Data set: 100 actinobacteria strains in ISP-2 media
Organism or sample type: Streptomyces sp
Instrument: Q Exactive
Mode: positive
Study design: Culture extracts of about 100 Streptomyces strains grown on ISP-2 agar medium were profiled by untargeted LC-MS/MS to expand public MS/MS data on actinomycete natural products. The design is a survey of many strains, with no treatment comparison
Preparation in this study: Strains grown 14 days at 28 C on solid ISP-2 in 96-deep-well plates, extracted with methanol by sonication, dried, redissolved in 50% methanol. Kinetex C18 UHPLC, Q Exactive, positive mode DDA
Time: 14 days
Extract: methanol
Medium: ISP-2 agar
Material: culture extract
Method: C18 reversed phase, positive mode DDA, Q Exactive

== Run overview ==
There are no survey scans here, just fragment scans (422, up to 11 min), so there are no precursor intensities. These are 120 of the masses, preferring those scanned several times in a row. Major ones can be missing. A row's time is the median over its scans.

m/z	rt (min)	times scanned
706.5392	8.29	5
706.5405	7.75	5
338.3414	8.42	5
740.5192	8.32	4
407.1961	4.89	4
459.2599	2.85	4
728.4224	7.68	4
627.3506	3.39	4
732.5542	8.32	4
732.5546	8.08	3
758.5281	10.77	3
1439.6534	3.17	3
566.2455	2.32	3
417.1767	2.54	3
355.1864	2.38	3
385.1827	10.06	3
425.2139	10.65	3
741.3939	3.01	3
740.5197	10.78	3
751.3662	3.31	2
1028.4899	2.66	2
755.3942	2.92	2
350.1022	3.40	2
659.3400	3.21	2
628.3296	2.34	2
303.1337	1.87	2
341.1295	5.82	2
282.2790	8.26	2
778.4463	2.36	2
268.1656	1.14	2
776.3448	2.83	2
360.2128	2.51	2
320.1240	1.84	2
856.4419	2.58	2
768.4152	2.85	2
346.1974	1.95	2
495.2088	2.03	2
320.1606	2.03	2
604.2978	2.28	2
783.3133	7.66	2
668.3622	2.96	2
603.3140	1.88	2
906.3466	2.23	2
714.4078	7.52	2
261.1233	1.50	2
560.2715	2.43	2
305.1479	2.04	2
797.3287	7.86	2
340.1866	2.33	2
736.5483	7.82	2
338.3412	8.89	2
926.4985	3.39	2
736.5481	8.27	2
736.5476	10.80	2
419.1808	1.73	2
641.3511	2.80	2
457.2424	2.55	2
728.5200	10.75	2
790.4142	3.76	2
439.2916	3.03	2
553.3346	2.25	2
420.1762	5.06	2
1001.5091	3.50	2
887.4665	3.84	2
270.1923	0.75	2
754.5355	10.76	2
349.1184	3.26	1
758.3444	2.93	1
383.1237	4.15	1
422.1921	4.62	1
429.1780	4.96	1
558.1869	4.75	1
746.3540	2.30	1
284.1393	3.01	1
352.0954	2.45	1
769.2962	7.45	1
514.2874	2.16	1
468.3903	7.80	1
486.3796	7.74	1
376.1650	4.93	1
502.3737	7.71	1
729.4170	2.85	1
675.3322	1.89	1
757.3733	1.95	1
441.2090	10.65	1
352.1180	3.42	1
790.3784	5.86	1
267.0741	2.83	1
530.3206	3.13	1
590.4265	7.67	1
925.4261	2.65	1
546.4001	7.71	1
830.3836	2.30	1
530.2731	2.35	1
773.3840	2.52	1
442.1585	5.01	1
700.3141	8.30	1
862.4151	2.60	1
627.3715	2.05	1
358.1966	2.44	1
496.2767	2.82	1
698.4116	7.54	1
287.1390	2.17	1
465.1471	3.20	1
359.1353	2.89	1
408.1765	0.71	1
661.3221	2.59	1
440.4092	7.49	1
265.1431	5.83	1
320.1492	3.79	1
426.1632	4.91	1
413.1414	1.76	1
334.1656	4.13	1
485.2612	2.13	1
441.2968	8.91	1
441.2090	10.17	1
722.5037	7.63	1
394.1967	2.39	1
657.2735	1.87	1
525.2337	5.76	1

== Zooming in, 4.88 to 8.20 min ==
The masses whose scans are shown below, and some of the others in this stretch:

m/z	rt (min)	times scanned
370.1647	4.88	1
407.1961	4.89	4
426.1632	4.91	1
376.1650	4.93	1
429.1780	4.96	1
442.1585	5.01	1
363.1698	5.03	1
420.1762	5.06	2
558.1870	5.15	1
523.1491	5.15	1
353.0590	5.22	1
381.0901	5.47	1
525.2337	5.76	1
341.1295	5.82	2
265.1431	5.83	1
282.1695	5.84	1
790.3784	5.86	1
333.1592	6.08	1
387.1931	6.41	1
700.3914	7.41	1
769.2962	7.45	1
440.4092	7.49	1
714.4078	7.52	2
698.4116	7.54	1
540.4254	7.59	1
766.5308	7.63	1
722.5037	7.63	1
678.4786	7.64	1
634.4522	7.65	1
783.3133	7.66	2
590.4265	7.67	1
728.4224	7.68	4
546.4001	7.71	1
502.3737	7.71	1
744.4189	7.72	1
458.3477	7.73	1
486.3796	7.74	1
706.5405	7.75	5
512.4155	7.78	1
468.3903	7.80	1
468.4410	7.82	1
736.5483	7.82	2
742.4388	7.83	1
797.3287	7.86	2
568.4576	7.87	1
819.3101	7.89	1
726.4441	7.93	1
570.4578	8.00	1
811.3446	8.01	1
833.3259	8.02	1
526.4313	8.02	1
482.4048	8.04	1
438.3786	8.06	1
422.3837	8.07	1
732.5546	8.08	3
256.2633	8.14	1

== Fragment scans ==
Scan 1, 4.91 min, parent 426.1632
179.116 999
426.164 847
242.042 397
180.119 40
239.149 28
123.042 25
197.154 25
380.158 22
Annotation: Tentative formulas, best first: C20H25N3NaO6+, score 0.12. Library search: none.

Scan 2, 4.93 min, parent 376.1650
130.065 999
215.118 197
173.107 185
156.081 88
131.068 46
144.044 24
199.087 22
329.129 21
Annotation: Likely formula C22H21N3O3 ([M+H]+, ion C22H22N3O3+). Estimated probability 0.80.
Chance of each structure for C22H21N3O3 [M+H]+: O=C(Cc1c[nH]c2ccccc12)NC(CCc1c[nH]c2ccccc12)C(=O)O, p=0.25 | not listed, p=0.75
Peak formulas, by exact mass: 130.065 = C9H8N+ | 156.081 = C11H10N+ | 173.107 = C11H13N2+ | 215.118 = C13H15N2O+ loss of C9H7NO2

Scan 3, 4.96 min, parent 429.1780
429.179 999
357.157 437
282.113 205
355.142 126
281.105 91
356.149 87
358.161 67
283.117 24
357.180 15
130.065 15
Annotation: Tentative composition C24H26N2NaO4+. Estimated probability 0.55.
Peak formulas, by exact mass: 281.105 = C18H14N2Na+ loss of C6H12O4 | 282.113 = C17H16NO3+ loss of C7H10NNaO | 355.142 = C21H20N2NaO2+ loss of C3H6O2 | 356.149 = C21H21N2NaO2+• | 357.157 = C21H22N2NaO2+ loss of C3H4O2 | 429.179 = C24H26N2NaO4+ (precursor)

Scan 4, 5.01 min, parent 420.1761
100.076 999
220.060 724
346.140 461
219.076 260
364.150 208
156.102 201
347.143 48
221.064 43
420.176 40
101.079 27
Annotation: [M+H]+ of C20H25N3O7; best candidate, uncertain: COC(=O)C(CCCCN(O)C(C)=O)NC(=O)c1nc(-c2ccccc2O)oc1C. Estimated probability 0.59. Likely class: Carboxylic acids and derivatives.
Chance of each structure for C20H25N3O7 [M+H]+: COC(=O)C(CCCCN(O)C(C)=O)NC(=O)c1nc(-c2ccccc2O)oc1C, p=0.59 | not listed, p=0.41
Peak formulas, by exact mass: 100.076 = C5H10NO+ | 156.102 = C8H14NO2+ | 219.076 = C11H11N2O3+ | 220.060 = C11H10NO4+ | 346.140 = C17H20N3O5+ loss of C3H6O2 | 364.150 = C17H22N3O6+ loss of C3H4O | 420.176 = C20H26N3O7+ (precursor)

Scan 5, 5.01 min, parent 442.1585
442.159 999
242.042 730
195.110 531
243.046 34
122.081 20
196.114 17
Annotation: Appears at about the same time as scan 4, and together they fit one molecule, C20H25N3O7, as [M+H]+ there and [M+Na]+ here. [M+Na]+ of C20H25N3O7; best candidate, uncertain: COC(=O)C(CCCCN(O)C(C)=O)NC(=O)c1nc(-c2ccccc2O)oc1C. This ion alone may not settle the call. Estimated probability 0.54.
Peak formulas, by exact mass: 195.110 = C8H16N2NaO2+ | 242.042 = C11H9NNaO4+ | 442.159 = C20H25N3NaO7+ (precursor)

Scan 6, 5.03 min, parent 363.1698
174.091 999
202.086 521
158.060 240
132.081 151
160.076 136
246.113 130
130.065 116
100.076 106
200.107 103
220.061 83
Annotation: Tentative composition C22H23N2O3+. Estimated probability 0.65.
Peak formulas, by exact mass: 100.076 = C5H10NO+ | 130.065 = C9H8N+ | 132.081 = C9H10N+ | 158.060 = C10H8NO+ | 160.076 = C10H10NO+ | 174.091 = C11H12NO+ loss of C11H11NO2 | 200.107 = C13H14NO+ loss of C9H9NO2 | 202.086 = C12H12NO2+ loss of C10H11NO | 246.113 = C14H16NO3+ loss of C8H7N

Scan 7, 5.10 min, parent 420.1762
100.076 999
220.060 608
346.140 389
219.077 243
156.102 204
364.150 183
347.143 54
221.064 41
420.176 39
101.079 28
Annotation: [M+H]+ of C20H25N3O7; best candidate, uncertain: COC(=O)C(CCCCN(O)C(C)=O)NC(=O)c1nc(-c2ccccc2O)oc1C. Estimated probability 0.59.
Chance of each structure for C20H25N3O7 [M+H]+: COC(=O)C(CCCCN(O)C(C)=O)NC(=O)c1nc(-c2ccccc2O)oc1C, p=0.59 | not listed, p=0.41
Peak formulas, by exact mass: 100.076 = C5H10NO+ | 156.102 = C8H14NO2+ | 219.077 = C11H11N2O3+ | 220.060 = C11H10NO4+ | 346.140 = C17H20N3O5+ loss of C3H6O2 | 364.150 = C17H22N3O6+ loss of C3H4O | 420.176 = C20H26N3O7+ (precursor)

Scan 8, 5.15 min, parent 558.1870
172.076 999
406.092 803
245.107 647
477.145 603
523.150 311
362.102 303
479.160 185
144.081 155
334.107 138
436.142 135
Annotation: Tentative composition C30H28N3O8+. Estimated probability 0.56.
Peak formulas, by exact mass: 144.081 = C10H10N+ | 172.076 = C11H10NO+ | 245.107 = C17H13N2+ | 334.107 = C20H16NO4+ | 362.102 = C21H16NO5+ loss of C9H12N2O3 | 406.092 = C22H16NO7+ loss of C8H12N2O | 436.142 = C27H20N2O4+• | 477.145 = C29H21N2O5+ | 479.160 = C29H23N2O5+ loss of CH5NO3 | 523.150 = C30H23N2O7+ loss of H2O + NH3

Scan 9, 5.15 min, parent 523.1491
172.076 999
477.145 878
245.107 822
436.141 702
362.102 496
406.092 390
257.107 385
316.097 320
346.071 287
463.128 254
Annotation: Likely formula C30H22N2O7 ([M+H]+, ion C30H23N2O7+). Estimated probability 0.95.
Peak formulas, by exact mass: 172.076 = C11H10NO+ | 245.107 = C17H13N2+ | 257.107 = C18H13N2+ | 316.097 = C20H14NO3+ | 346.071 = C20H12NO5+ loss of C10H11NO2 | 362.102 = C21H16NO5+ loss of C9H7NO2 | 406.092 = C22H16NO7+ loss of C8H7N | 463.128 = C28H19N2O5+ loss of C2H4O2 | 477.145 = C29H21N2O5+ loss of CH2O2

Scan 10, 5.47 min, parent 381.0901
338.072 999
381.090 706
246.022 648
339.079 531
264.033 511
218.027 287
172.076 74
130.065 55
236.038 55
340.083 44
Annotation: Likely formula C20H16N2O4S ([M+H]+, ion C20H17N2O4S+). Estimated probability 0.97.
Peak formulas, by exact mass: 130.065 = C9H8N+ | 172.076 = C11H10NO+ | 218.027 = C11H8NO2S+ loss of C9H9NO2 | 236.038 = C11H10NO3S+ loss of C9H7NO | 246.022 = C12H8NO3S+ loss of C8H9NO | 264.033 = C12H10NO4S+ loss of C8H7N | 338.072 = C18H14N2O3S+• | 339.079 = C18H15N2O3S+ loss of C2H2O | 381.090 = C20H17N2O4S+ (precursor)

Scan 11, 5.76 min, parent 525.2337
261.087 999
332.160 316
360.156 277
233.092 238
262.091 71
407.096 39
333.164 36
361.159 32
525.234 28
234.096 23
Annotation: Tentative composition C27H33N4O7+. Estimated probability 0.68.
Peak formulas, by exact mass: 233.092 = C12H13N2O3+ | 261.087 = C13H13N2O4+ | 332.160 = C17H22N3O4+ loss of C10H11NO3 | 360.156 = C18H22N3O5+ loss of C9H11NO2 | 525.234 = C27H33N4O7+ (precursor)

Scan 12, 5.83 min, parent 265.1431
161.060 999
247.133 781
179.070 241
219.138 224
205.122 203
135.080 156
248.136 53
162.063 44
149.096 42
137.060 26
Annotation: The ion is C15H21O4+. Estimated probability 0.99.
Peak formulas, by exact mass: 135.080 = C9H11O+ loss of C6H10O3 | 149.096 = C10H13O+ loss of C5H8O3 | 161.060 = C10H9O2+ loss of C5H12O2 | 179.070 = C10H11O3+ loss of C5H10O | 205.122 = C13H17O2+ loss of C2H4O2 | 219.138 = C14H19O2+ loss of CH2O2 | 247.133 = C15H19O3+ loss of H2O

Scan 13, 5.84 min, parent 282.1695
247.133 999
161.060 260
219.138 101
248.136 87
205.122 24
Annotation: The ion is C15H24NO4+. Estimated probability 0.96.
Peak formulas, by exact mass: 219.138 = C14H19O2+ loss of CH5NO2 | 247.133 = C15H19O3+ loss of H2O + NH3

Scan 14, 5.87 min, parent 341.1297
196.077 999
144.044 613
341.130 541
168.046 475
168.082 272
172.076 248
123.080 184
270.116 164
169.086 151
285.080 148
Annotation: Formula: undetermined. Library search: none.

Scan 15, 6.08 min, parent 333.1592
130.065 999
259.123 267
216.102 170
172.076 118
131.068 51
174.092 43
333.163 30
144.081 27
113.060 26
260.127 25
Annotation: Tentative composition C21H21N2O2+. Estimated probability 0.55.
Peak formulas, by exact mass: 130.065 = C9H8N+ | 172.076 = C11H10NO+ loss of C10H11NO | 174.092 = C11H12NO+ loss of C10H9NO | 216.102 = C13H14NO2+ loss of C8H7N | 259.123 = C18H15N2+ loss of C3H6O2 | 333.163 = C21H21N2O2+ (precursor)

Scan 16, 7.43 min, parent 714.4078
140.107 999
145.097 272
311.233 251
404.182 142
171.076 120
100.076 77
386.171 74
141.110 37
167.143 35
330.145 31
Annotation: Tentative composition C37H56N5O9+. Estimated probability 0.51.
Peak formulas, by exact mass: 100.076 = C5H10NO+ | 140.107 = C8H14NO+ | 145.097 = C6H13N2O2+ | 171.076 = C7H11N2O3+ | 311.233 = C17H31N2O3+ | 386.171 = C20H24N3O5+ | 404.182 = C20H26N3O6+

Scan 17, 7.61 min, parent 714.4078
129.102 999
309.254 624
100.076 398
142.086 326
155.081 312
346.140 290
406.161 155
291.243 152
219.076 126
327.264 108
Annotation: Likely formula C37H55N5O9 ([M+H]+, ion C37H56N5O9+). Estimated probability 0.94. Likely class: Carboxylic acids and derivatives.
Chance of each structure for C37H55N5O9 [M+H]+: Amamistatins B, CCCCCCCC(OC(=O)C(CCCCNC=O)NC(=O)c1nc(-c2cc(OC)ccc2O)oc1C)C(C)(C)C(=O)NC1CCCCN=C1O, p=0.09 | CCCCCCCC(OC(=O)C(CCCCN(O)C(C)=O)NC(=O)c1nc(-c2ccccc2O)oc1C)C(C)(C)C(=O)NC1CCCCNC1=O (in silico), p=0.05 | not listed, p=0.86
Peak formulas, by exact mass: 100.076 = C5H10NO+ | 129.102 = C6H13N2O+ | 142.086 = C7H12NO2+ | 155.081 = C7H11N2O2+ | 219.076 = C11H11N2O3+ | 291.243 = C18H31N2O+ | 309.254 = C18H33N2O2+ | 327.264 = C18H35N2O3+ | 346.140 = C17H20N3O5+ | 406.161 = C19H24N3O7+

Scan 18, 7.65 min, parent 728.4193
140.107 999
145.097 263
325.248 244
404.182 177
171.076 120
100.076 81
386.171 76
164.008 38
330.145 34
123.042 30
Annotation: Tentative composition C38H58N5O9+. This scan alone may not settle the call. Estimated probability 0.71.
Peak formulas, by exact mass: 100.076 = C5H10NO+ | 140.107 = C8H14NO+ | 145.097 = C6H13N2O2+ | 171.076 = C7H11N2O3+ | 325.248 = C18H33N2O3+ | 386.171 = C20H24N3O5+ | 404.182 = C20H26N3O6+

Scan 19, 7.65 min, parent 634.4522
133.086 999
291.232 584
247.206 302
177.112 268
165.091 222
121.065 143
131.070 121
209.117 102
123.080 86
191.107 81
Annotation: [M+NH4]+ of C33H60O10; best candidate, uncertain: Nonoxynol-9, CCCCCCCCCc1ccc(OCCOCCOCCOCCOCCOCCOCCOCCOCCO)cc1. Estimated probability 0.64.
Chance of each structure for C33H60O10 [M+NH4]+: Nonoxynol-9, CCCCCCCCCc1ccc(OCCOCCOCCOCCOCCOCCOCCOCCOCCO)cc1, p=0.64 | CCC(C)CC(C)(CC)c1ccc(OCCOCCOCCOCCOCCOCCOCCOCCOCCO)cc1, p=0.06 | CCC(C)CCC(CC)c1ccc(OCCOCCOCCOCCOCCOCCOCCOCCOCCO)cc1, p=0.05 | CCCCCCC(C)(C)c1ccc(OCCOCCOCCOCCOCCOCCOCCOCCOCCO)cc1, p=0.04 | not listed, p=0.21
Peak formulas, by exact mass: 121.065 = C8H9O+ | 123.080 = C8H11O+ | 131.070 = C6H11O3+ | 133.086 = C6H13O3+ | 165.091 = C10H13O2+ | 177.112 = C8H17O4+ | 191.107 = C12H15O2+ | 209.117 = C12H17O3+ | 247.206 = C17H27O+ | 291.232 = C19H31O2+

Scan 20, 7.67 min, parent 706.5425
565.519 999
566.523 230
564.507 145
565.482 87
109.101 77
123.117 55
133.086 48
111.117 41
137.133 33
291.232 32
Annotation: The ion is C38H77NO8P+. Estimated probability 0.99.
Peak formulas, by exact mass: 109.101 = C8H13+ | 111.117 = C8H15+ | 123.117 = C9H15+ | 565.482 = C35H65O5+ | 565.519 = C36H69O4+ loss of C2H8NO4P

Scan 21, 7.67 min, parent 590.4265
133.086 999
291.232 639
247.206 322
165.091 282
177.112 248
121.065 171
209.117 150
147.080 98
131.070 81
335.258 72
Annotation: [M+NH4]+ of C31H56O9; a weak lead is CCCCCCCCCc1ccc(OCCOCCOCCOCCOCCOCCOCCOCCO)cc1 or something close to it. Estimated probability 0.52.
Chance of each structure for C31H56O9 [M+NH4]+: CCCCCCCCCc1ccc(OCCOCCOCCOCCOCCOCCOCCOCCO)cc1, p=0.32 | CCCCCCC(C)(C)c1ccc(OCCOCCOCCOCCOCCOCCOCCOCCO)cc1, p=0.06 | CCC(C)CCC(CC)c1ccc(OCCOCCOCCOCCOCCOCCOCCOCCO)cc1, p=0.04 | CCCCC(CCCC)c1ccc(OCCOCCOCCOCCOCCOCCOCCOCCO)cc1, p=0.04 | CCCCCC(C)(CC)c1ccc(OCCOCCOCCOCCOCCOCCOCCOCCO)cc1, p=0.03 | not listed, p=0.51
Peak formulas, by exact mass: 121.065 = C8H9O+ | 131.070 = C6H11O3+ | 147.080 = C10H11O+ | 165.091 = C10H13O2+ | 209.117 = C12H17O3+ | 247.206 = C17H27O+ | 291.232 = C19H31O2+

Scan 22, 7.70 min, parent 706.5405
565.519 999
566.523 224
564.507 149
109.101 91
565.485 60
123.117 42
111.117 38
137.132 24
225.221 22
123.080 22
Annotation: phosphatidylethanolamine; PE 33:0; C38H76NO8P; [M+H]+. Only the total of carbons and double bonds is known.
Peak formulas, by exact mass: 109.101 = C8H13+ | 123.117 = C9H15+ | 565.485 = C35H65O5+ | 565.519 = C36H69O4+ loss of C2H8NO4P

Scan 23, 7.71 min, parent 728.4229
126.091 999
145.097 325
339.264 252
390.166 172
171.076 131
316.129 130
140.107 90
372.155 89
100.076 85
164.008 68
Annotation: Tentative composition C38H58N5O9+. Estimated probability 0.51.
Peak formulas, by exact mass: 100.076 = C5H10NO+ | 126.091 = C7H12NO+ | 140.107 = C8H14NO+ | 145.097 = C6H13N2O2+ | 171.076 = C7H11N2O3+ | 316.129 = C16H18N3O4+ | 339.264 = C19H35N2O3+ | 372.155 = C19H22N3O5+ | 390.166 = C19H24N3O6+

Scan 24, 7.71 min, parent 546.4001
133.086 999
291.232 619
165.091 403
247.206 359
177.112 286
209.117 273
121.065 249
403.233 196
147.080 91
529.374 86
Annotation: [M+NH4]+ of C29H52O8; a weak lead is CCCCCCCCCc1ccc(OCCOCCOCCOCCOCCOCCOCCO)cc1 or something close to it. Estimated probability 0.51.
Chance of each structure for C29H52O8 [M+NH4]+: CCCCCCCCCc1ccc(OCCOCCOCCOCCOCCOCCOCCO)cc1, p=0.21 | CCCCCCC(C)(C)c1ccc(OCCOCCOCCOCCOCCOCCOCCO)cc1, p=0.17 | not listed, p=0.62
Peak formulas, by exact mass: 121.065 = C8H9O+ | 147.080 = C10H11O+ | 165.091 = C10H13O2+ | 209.117 = C12H17O3+ | 247.206 = C17H27O+ | 291.232 = C19H31O2+ | 403.233 = C20H35O8+ loss of C9H21N | 529.374 = C29H53O8+ loss of NH3

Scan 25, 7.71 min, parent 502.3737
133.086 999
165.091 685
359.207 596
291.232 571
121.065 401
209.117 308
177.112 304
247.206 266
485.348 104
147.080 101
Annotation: [M+NH4]+ of C27H48O7; a weak lead is CCCCCCCCCc1ccc(OCCOCCOCCOCCOCCOCCO)cc1 or something close to it. Estimated probability 0.51.
Chance of each structure for C27H48O7 [M+NH4]+: CCCCCCCCCc1ccc(OCCOCCOCCOCCOCCOCCO)cc1, p=0.37 | CCCCCCC(C)(C)c1ccc(OCCOCCOCCOCCOCCOCCO)cc1, p=0.29 | CCC(C)CCC(CC)c1ccc(OCCOCCOCCOCCOCCOCCO)cc1, p=0.04 | not listed, p=0.30
Peak formulas, by exact mass: 121.065 = C8H9O+ | 147.080 = C10H11O+ | 165.091 = C10H13O2+ | 209.117 = C12H17O3+ | 247.206 = C17H27O+ | 359.207 = C18H31O7+ loss of C9H21N | 485.348 = C27H49O7+ loss of NH3

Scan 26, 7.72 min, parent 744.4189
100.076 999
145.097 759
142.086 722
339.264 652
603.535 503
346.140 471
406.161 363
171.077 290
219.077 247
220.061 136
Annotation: [M+H]+ of C38H57N5O10; a weak lead is Nocobactin NA 10152B, CCCCCCCCCC(OC(=O)C(CCCCN(O)C(C)=O)NC(=O)c1nc(-c2ccccc2O)oc1C)C(C)C(=O)NC1CCCCN(O)C1=O or something close to it. Estimated probability 0.52. Likely class: Carboxylic acids and derivatives.
Chance of each structure for C38H57N5O10 [M+H]+: Nocobactin NA 10152B, CCCCCCCCCC(OC(=O)C(CCCCN(O)C(C)=O)NC(=O)c1nc(-c2ccccc2O)oc1C)C(C)C(=O)NC1CCCCN(O)C1=O, p=0.36 | not listed, p=0.64
Peak formulas, by exact mass: 100.076 = C5H10NO+ | 142.086 = C7H12NO2+ | 145.097 = C6H13N2O2+ | 171.077 = C7H11N2O3+ | 219.077 = C11H11N2O3+ | 339.264 = C19H35N2O3+ | 346.140 = C17H20N3O5+

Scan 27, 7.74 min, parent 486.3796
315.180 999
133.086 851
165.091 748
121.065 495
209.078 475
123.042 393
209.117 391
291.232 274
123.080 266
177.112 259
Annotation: Tentative composition C27H52NO6+. Estimated probability 0.51.
Peak formulas, by exact mass: 121.065 = C8H9O+ | 123.080 = C8H11O+ | 165.091 = C10H13O2+ | 209.117 = C12H17O3+ | 315.180 = C16H27O6+ loss of C11H25N

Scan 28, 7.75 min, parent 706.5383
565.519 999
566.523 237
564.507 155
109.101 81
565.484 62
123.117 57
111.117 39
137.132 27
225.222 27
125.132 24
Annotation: PE 33:0, C38H76NO8P, [M+H]+; phosphatidylethanolamine by its class-specific fragments.
Peak formulas, by exact mass: 109.101 = C8H13+ | 123.117 = C9H15+ | 565.484 = C35H65O5+ | 565.519 = C36H69O4+ loss of C2H8NO4P

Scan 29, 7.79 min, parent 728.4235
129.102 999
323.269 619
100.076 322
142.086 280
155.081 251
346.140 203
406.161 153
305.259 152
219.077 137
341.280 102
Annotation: Likely formula C38H57N5O9 ([M+H]+, ion C38H58N5O9+). Estimated probability 0.75. Likely class: Carboxylic acids and derivatives.
Peak formulas, by exact mass: 100.076 = C5H10NO+ | 129.102 = C6H13N2O+ | 142.086 = C7H12NO2+ | 155.081 = C7H11N2O2+ | 219.077 = C11H11N2O3+ | 305.259 = C19H33N2O+ | 323.269 = C19H35N2O2+ | 341.280 = C19H37N2O3+ | 346.140 = C17H20N3O5+ | 406.161 = C19H24N3O7+

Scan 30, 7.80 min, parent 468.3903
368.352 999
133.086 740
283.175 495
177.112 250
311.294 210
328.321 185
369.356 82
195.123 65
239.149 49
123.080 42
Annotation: Tentative composition C24H54NO7+. Estimated probability 0.74.
Peak formulas, by exact mass: 123.080 = C8H11O+ | 195.123 = C8H19O5+ | 239.149 = C10H23O6+ | 283.175 = C12H27O7+ loss of C12H27N | 368.352 = C23H46NO2+

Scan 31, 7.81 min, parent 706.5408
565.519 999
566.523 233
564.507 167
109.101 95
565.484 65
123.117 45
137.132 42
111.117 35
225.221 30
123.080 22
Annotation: Lipid: PE 33:0 (C38H76NO8P, [M+H]+). Sum composition; the individual chains are not resolved.
Peak formulas, by exact mass: 109.101 = C8H13+ | 123.117 = C9H15+ | 137.132 = C10H17+ | 565.484 = C35H65O5+ | 565.519 = C36H69O4+ loss of C2H8NO4P

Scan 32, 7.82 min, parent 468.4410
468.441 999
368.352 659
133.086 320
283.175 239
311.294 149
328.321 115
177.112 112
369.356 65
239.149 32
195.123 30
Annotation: Likely formula C29H57NO3 ([M+H]+, ion C29H58NO3+). Estimated probability 0.79.
Chance of each structure for C29H57NO3 [M+H]+: CCCCCCCCCCCCCCCCCC(=O)OCCN1C(C)(C)CC(O)CC1(C)C, p=0.47 | not listed, p=0.53
Peak formulas, by exact mass: 311.294 = C20H39O2+ loss of C9H19NO | 328.321 = C20H42NO2+ loss of C9H16O | 368.352 = C23H46NO2+ loss of C6H12O | 468.441 = C29H58NO3+ (precursor)

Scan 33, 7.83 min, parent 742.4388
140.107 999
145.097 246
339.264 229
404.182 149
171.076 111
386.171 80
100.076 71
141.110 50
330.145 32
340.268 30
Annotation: Likely formula C39H59N5O9 ([M+H]+, ion C39H60N5O9+). This scan alone may not settle the call. Estimated probability 0.75.
Chance of each structure for C39H59N5O9 [M+H]+: CCCCCCCCCCCC(OC(=O)C(CCCCN(O)C(C)=O)NC(=O)c1coc(-c2ccccc2)n1)C(C)C(=O)NC1CCCCN(O)C1=O (in silico), p=0.12 | Nocardimicin C, CCCCCCCCCCCC(OC(=O)C(CCCCN(O)C(C)=O)NC(=O)c1coc(-c2ccccc2O)n1)C(C)C(=O)NC1CCCCNC1=O, p=0.05 | not listed, p=0.83
Peak formulas, by exact mass: 100.076 = C5H10NO+ | 140.107 = C8H14NO+ | 145.097 = C6H13N2O2+ | 171.076 = C7H11N2O3+ | 339.264 = C19H35N2O3+ | 386.171 = C20H24N3O5+ | 404.182 = C20H26N3O6+

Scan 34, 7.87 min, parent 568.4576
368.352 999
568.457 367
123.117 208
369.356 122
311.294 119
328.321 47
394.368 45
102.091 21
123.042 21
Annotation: Likely formula C33H61NO6 ([M+H]+, ion C33H62NO6+). Estimated probability 0.84.
Chance of each structure for C33H61NO6 [M+H]+: CCCCCCCCCCCCCCCCCC(=O)OCCN1C(C)(C)CC(OC(=O)CCC(=O)O)CC1(C)C (in silico), p=0.21 | not listed, p=0.79
Peak formulas, by exact mass: 123.117 = C9H15+ | 311.294 = C20H39O2+ | 328.321 = C20H42NO2+ | 368.352 = C23H46NO2+ | 394.368 = C25H48NO2+ loss of C8H14O4 | 568.457 = C33H62NO6+ (precursor)

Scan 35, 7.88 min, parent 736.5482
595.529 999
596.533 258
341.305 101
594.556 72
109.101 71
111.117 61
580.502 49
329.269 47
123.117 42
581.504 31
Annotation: The ion is C39H79NO9P+. Estimated probability 0.95. Likely class: Glycerophospholipids.
Peak formulas, by exact mass: 109.101 = C8H13+ | 111.117 = C8H15+ | 123.117 = C9H15+ | 329.269 = C19H37O4+ | 341.305 = C21H41O3+ | 595.529 = C37H71O5+ loss of C2H8NO4P

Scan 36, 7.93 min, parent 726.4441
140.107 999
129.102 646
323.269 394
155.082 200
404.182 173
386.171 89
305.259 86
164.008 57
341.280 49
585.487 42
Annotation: Likely formula C39H59N5O8 ([M+H]+, ion C39H60N5O8+). This scan alone may not settle the call. Estimated probability 0.79.
Peak formulas, by exact mass: 129.102 = C6H13N2O+ | 140.107 = C8H14NO+ | 155.082 = C7H11N2O2+ | 305.259 = C19H33N2O+ | 323.269 = C19H35N2O2+ | 341.280 = C19H37N2O3+ | 386.171 = C20H24N3O5+ | 404.182 = C20H26N3O6+

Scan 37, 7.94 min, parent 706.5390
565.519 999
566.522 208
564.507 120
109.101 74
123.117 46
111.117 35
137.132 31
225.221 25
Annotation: Level 3: PE 33:0 | C38H76NO8P | [M+H]+.
Peak formulas, by exact mass: 109.101 = C8H13+ | 123.117 = C9H15+ | 565.519 = C36H69O4+ loss of C2H8NO4P

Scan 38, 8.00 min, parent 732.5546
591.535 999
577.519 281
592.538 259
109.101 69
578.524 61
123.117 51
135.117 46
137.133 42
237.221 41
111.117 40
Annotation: Level 3: PE 35:1 | C40H78NO8P | [M+H]+.
Peak formulas, by exact mass: 109.101 = C8H13+ | 111.117 = C8H15+ | 123.117 = C9H15+ | 135.117 = C10H15+ | 137.133 = C10H17+ | 237.221 = C16H29O+ | 577.519 = C37H69O4+ loss of C3H10NO4P | 591.535 = C38H71O4+ loss of C2H8NO4P

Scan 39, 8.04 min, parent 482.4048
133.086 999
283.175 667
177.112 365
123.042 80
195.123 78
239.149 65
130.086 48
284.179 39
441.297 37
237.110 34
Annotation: Likely formula C25H52O7 ([M+NH4]+, ion C25H56NO7+). Estimated probability 0.89.
Chance of each structure for C25H52O7 [M+NH4]+: CCCCCCCCCCCCCOCCOCCOCCOCCOCCOCCO, p=0.24 | CCCCCCCCCCCC(C)OCCOCCOCCOCCOCCOCCO (in silico), p=0.08 | not listed, p=0.68
Peak formulas, by exact mass: 195.123 = C8H19O5+ | 239.149 = C10H23O6+ | 283.175 = C12H27O7+ loss of C13H29N

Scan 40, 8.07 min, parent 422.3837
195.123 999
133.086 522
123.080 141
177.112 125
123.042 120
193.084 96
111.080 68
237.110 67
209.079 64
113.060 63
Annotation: Likely formula C23H48O5 ([M+NH4]+, ion C23H52NO5+). Estimated probability 0.80.
Chance of each structure for C23H48O5 [M+NH4]+: 2-[2-[2-(2-pentadecoxyethoxy)ethoxy]ethoxy]ethanol, CCCCCCCCCCCCCCCOCCOCCOCCOCCO, p=0.48 | not listed, p=0.52
Peak formulas, by exact mass: 111.080 = C7H11O+ | 113.060 = C6H9O2+ | 123.080 = C8H11O+ | 195.123 = C8H19O5+

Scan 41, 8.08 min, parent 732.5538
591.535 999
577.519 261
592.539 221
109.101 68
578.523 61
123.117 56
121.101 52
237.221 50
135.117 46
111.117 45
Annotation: PE 35:1, C40H78NO8P, [M+H]+; phosphatidylethanolamine by its class-specific fragments.
Peak formulas, by exact mass: 109.101 = C8H13+ | 111.117 = C8H15+ | 121.101 = C9H13+ | 123.117 = C9H15+ | 135.117 = C10H15+ | 237.221 = C16H29O+ | 577.519 = C37H69O4+ loss of C3H10NO4P | 591.535 = C38H71O4+ loss of C2H8NO4P

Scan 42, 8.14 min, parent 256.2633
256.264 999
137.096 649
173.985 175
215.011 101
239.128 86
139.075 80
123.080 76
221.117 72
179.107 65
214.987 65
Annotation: Formula: undetermined. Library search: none.

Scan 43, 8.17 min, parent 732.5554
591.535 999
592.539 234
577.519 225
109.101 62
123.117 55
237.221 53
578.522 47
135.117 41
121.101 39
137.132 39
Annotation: Fragments are those of a phosphatidylethanolamine. Mass fits PE 35:1, C40H78NO8P, as [M+H]+.
Peak formulas, by exact mass: 109.101 = C8H13+ | 123.117 = C9H15+ | 135.117 = C10H15+ | 237.221 = C16H29O+ | 577.519 = C37H69O4+ loss of C3H10NO4P | 591.535 = C38H71O4+ loss of C2H8NO4P

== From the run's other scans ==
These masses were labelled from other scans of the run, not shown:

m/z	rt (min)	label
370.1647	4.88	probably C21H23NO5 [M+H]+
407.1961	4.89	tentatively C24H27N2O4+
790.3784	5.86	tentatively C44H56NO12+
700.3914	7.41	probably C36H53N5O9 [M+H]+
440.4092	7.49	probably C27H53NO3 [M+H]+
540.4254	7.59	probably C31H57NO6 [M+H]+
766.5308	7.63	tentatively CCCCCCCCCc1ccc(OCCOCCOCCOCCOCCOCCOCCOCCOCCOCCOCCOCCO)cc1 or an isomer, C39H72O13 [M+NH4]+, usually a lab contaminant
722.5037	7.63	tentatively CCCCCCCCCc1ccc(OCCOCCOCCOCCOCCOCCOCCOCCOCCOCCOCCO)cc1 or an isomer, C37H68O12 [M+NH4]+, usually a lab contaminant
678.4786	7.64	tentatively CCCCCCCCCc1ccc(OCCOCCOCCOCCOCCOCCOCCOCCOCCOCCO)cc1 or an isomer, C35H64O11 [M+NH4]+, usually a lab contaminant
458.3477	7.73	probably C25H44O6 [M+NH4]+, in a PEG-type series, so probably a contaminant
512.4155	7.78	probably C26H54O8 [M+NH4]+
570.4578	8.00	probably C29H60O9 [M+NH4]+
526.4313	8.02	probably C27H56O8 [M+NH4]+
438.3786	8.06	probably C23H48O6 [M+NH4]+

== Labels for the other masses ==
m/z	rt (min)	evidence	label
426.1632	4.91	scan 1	unlabelled
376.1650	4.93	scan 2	probably C22H21N3O3 [M+H]+
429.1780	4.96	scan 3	tentatively C24H26N2NaO4+
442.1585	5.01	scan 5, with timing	probably [M+Na]+ of the molecule that gives 420.1762 (C20H25N3O7)
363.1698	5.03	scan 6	tentatively C22H23N2O3+
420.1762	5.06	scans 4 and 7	tentatively COC(=O)C(CCCCN(O)C(C)=O)NC(=O)c1nc(-c2ccccc2O)oc1C, C20H25N3O7 [M+H]+
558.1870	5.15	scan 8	tentatively C30H28N3O8+
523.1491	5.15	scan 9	probably C30H22N2O7 [M+H]+
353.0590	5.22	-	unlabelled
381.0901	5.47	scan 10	probably C20H16N2O4S [M+H]+
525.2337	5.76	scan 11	tentatively C27H33N4O7+
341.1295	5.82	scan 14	unlabelled
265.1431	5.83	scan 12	C15H21O4+
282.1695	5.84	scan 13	C15H24NO4+
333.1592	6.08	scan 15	tentatively C21H21N2O2+
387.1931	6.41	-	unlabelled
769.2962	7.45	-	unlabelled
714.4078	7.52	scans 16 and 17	probably C37H55N5O9 [M+H]+
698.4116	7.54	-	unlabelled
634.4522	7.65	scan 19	tentatively Nonoxynol-9, C33H60O10 [M+NH4]+, usually a lab contaminant
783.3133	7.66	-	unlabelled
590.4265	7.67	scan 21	tentatively CCCCCCCCCc1ccc(OCCOCCOCCOCCOCCOCCOCCOCCO)cc1 or an isomer, C31H56O9 [M+NH4]+, usually a lab contaminant
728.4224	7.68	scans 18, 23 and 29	probably C38H57N5O9 [M+H]+
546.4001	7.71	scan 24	tentatively CCCCCCCCCc1ccc(OCCOCCOCCOCCOCCOCCOCCO)cc1 or an isomer, C29H52O8 [M+NH4]+, usually a lab contaminant
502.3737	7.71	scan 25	tentatively CCCCCCCCCc1ccc(OCCOCCOCCOCCOCCOCCO)cc1 or an isomer, C27H48O7 [M+NH4]+, usually a lab contaminant
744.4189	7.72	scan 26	tentatively Nocobactin NA 10152B or an isomer, C38H57N5O10 [M+H]+
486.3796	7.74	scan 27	tentatively C27H52NO6+
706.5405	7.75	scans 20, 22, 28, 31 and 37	PE 33:0, C38H76NO8P [M+H]+
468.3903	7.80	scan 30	tentatively C24H54NO7+
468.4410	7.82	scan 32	probably C29H57NO3 [M+H]+
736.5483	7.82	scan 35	C39H79NO9P+
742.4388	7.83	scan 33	probably C39H59N5O9 [M+H]+
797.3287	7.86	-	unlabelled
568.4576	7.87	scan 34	probably C33H61NO6 [M+H]+
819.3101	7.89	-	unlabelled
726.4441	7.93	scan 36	probably C39H59N5O8 [M+H]+
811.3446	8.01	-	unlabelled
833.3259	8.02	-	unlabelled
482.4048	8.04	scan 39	probably C25H52O7 [M+NH4]+
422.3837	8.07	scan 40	probably C23H48O5 [M+NH4]+
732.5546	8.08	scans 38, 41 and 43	PE 35:1, C40H78NO8P [M+H]+
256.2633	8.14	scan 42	unlabelled

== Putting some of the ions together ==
- At 5.06 min, 2 masses probably come from one molecule, tentatively COC(=O)C(CCCCN(O)C(C)=O)NC(=O)c1nc(-c2ccccc2O)oc1C (C20H25N3O7): 420.1762 [M+H]+ and 442.1585 [M+Na]+.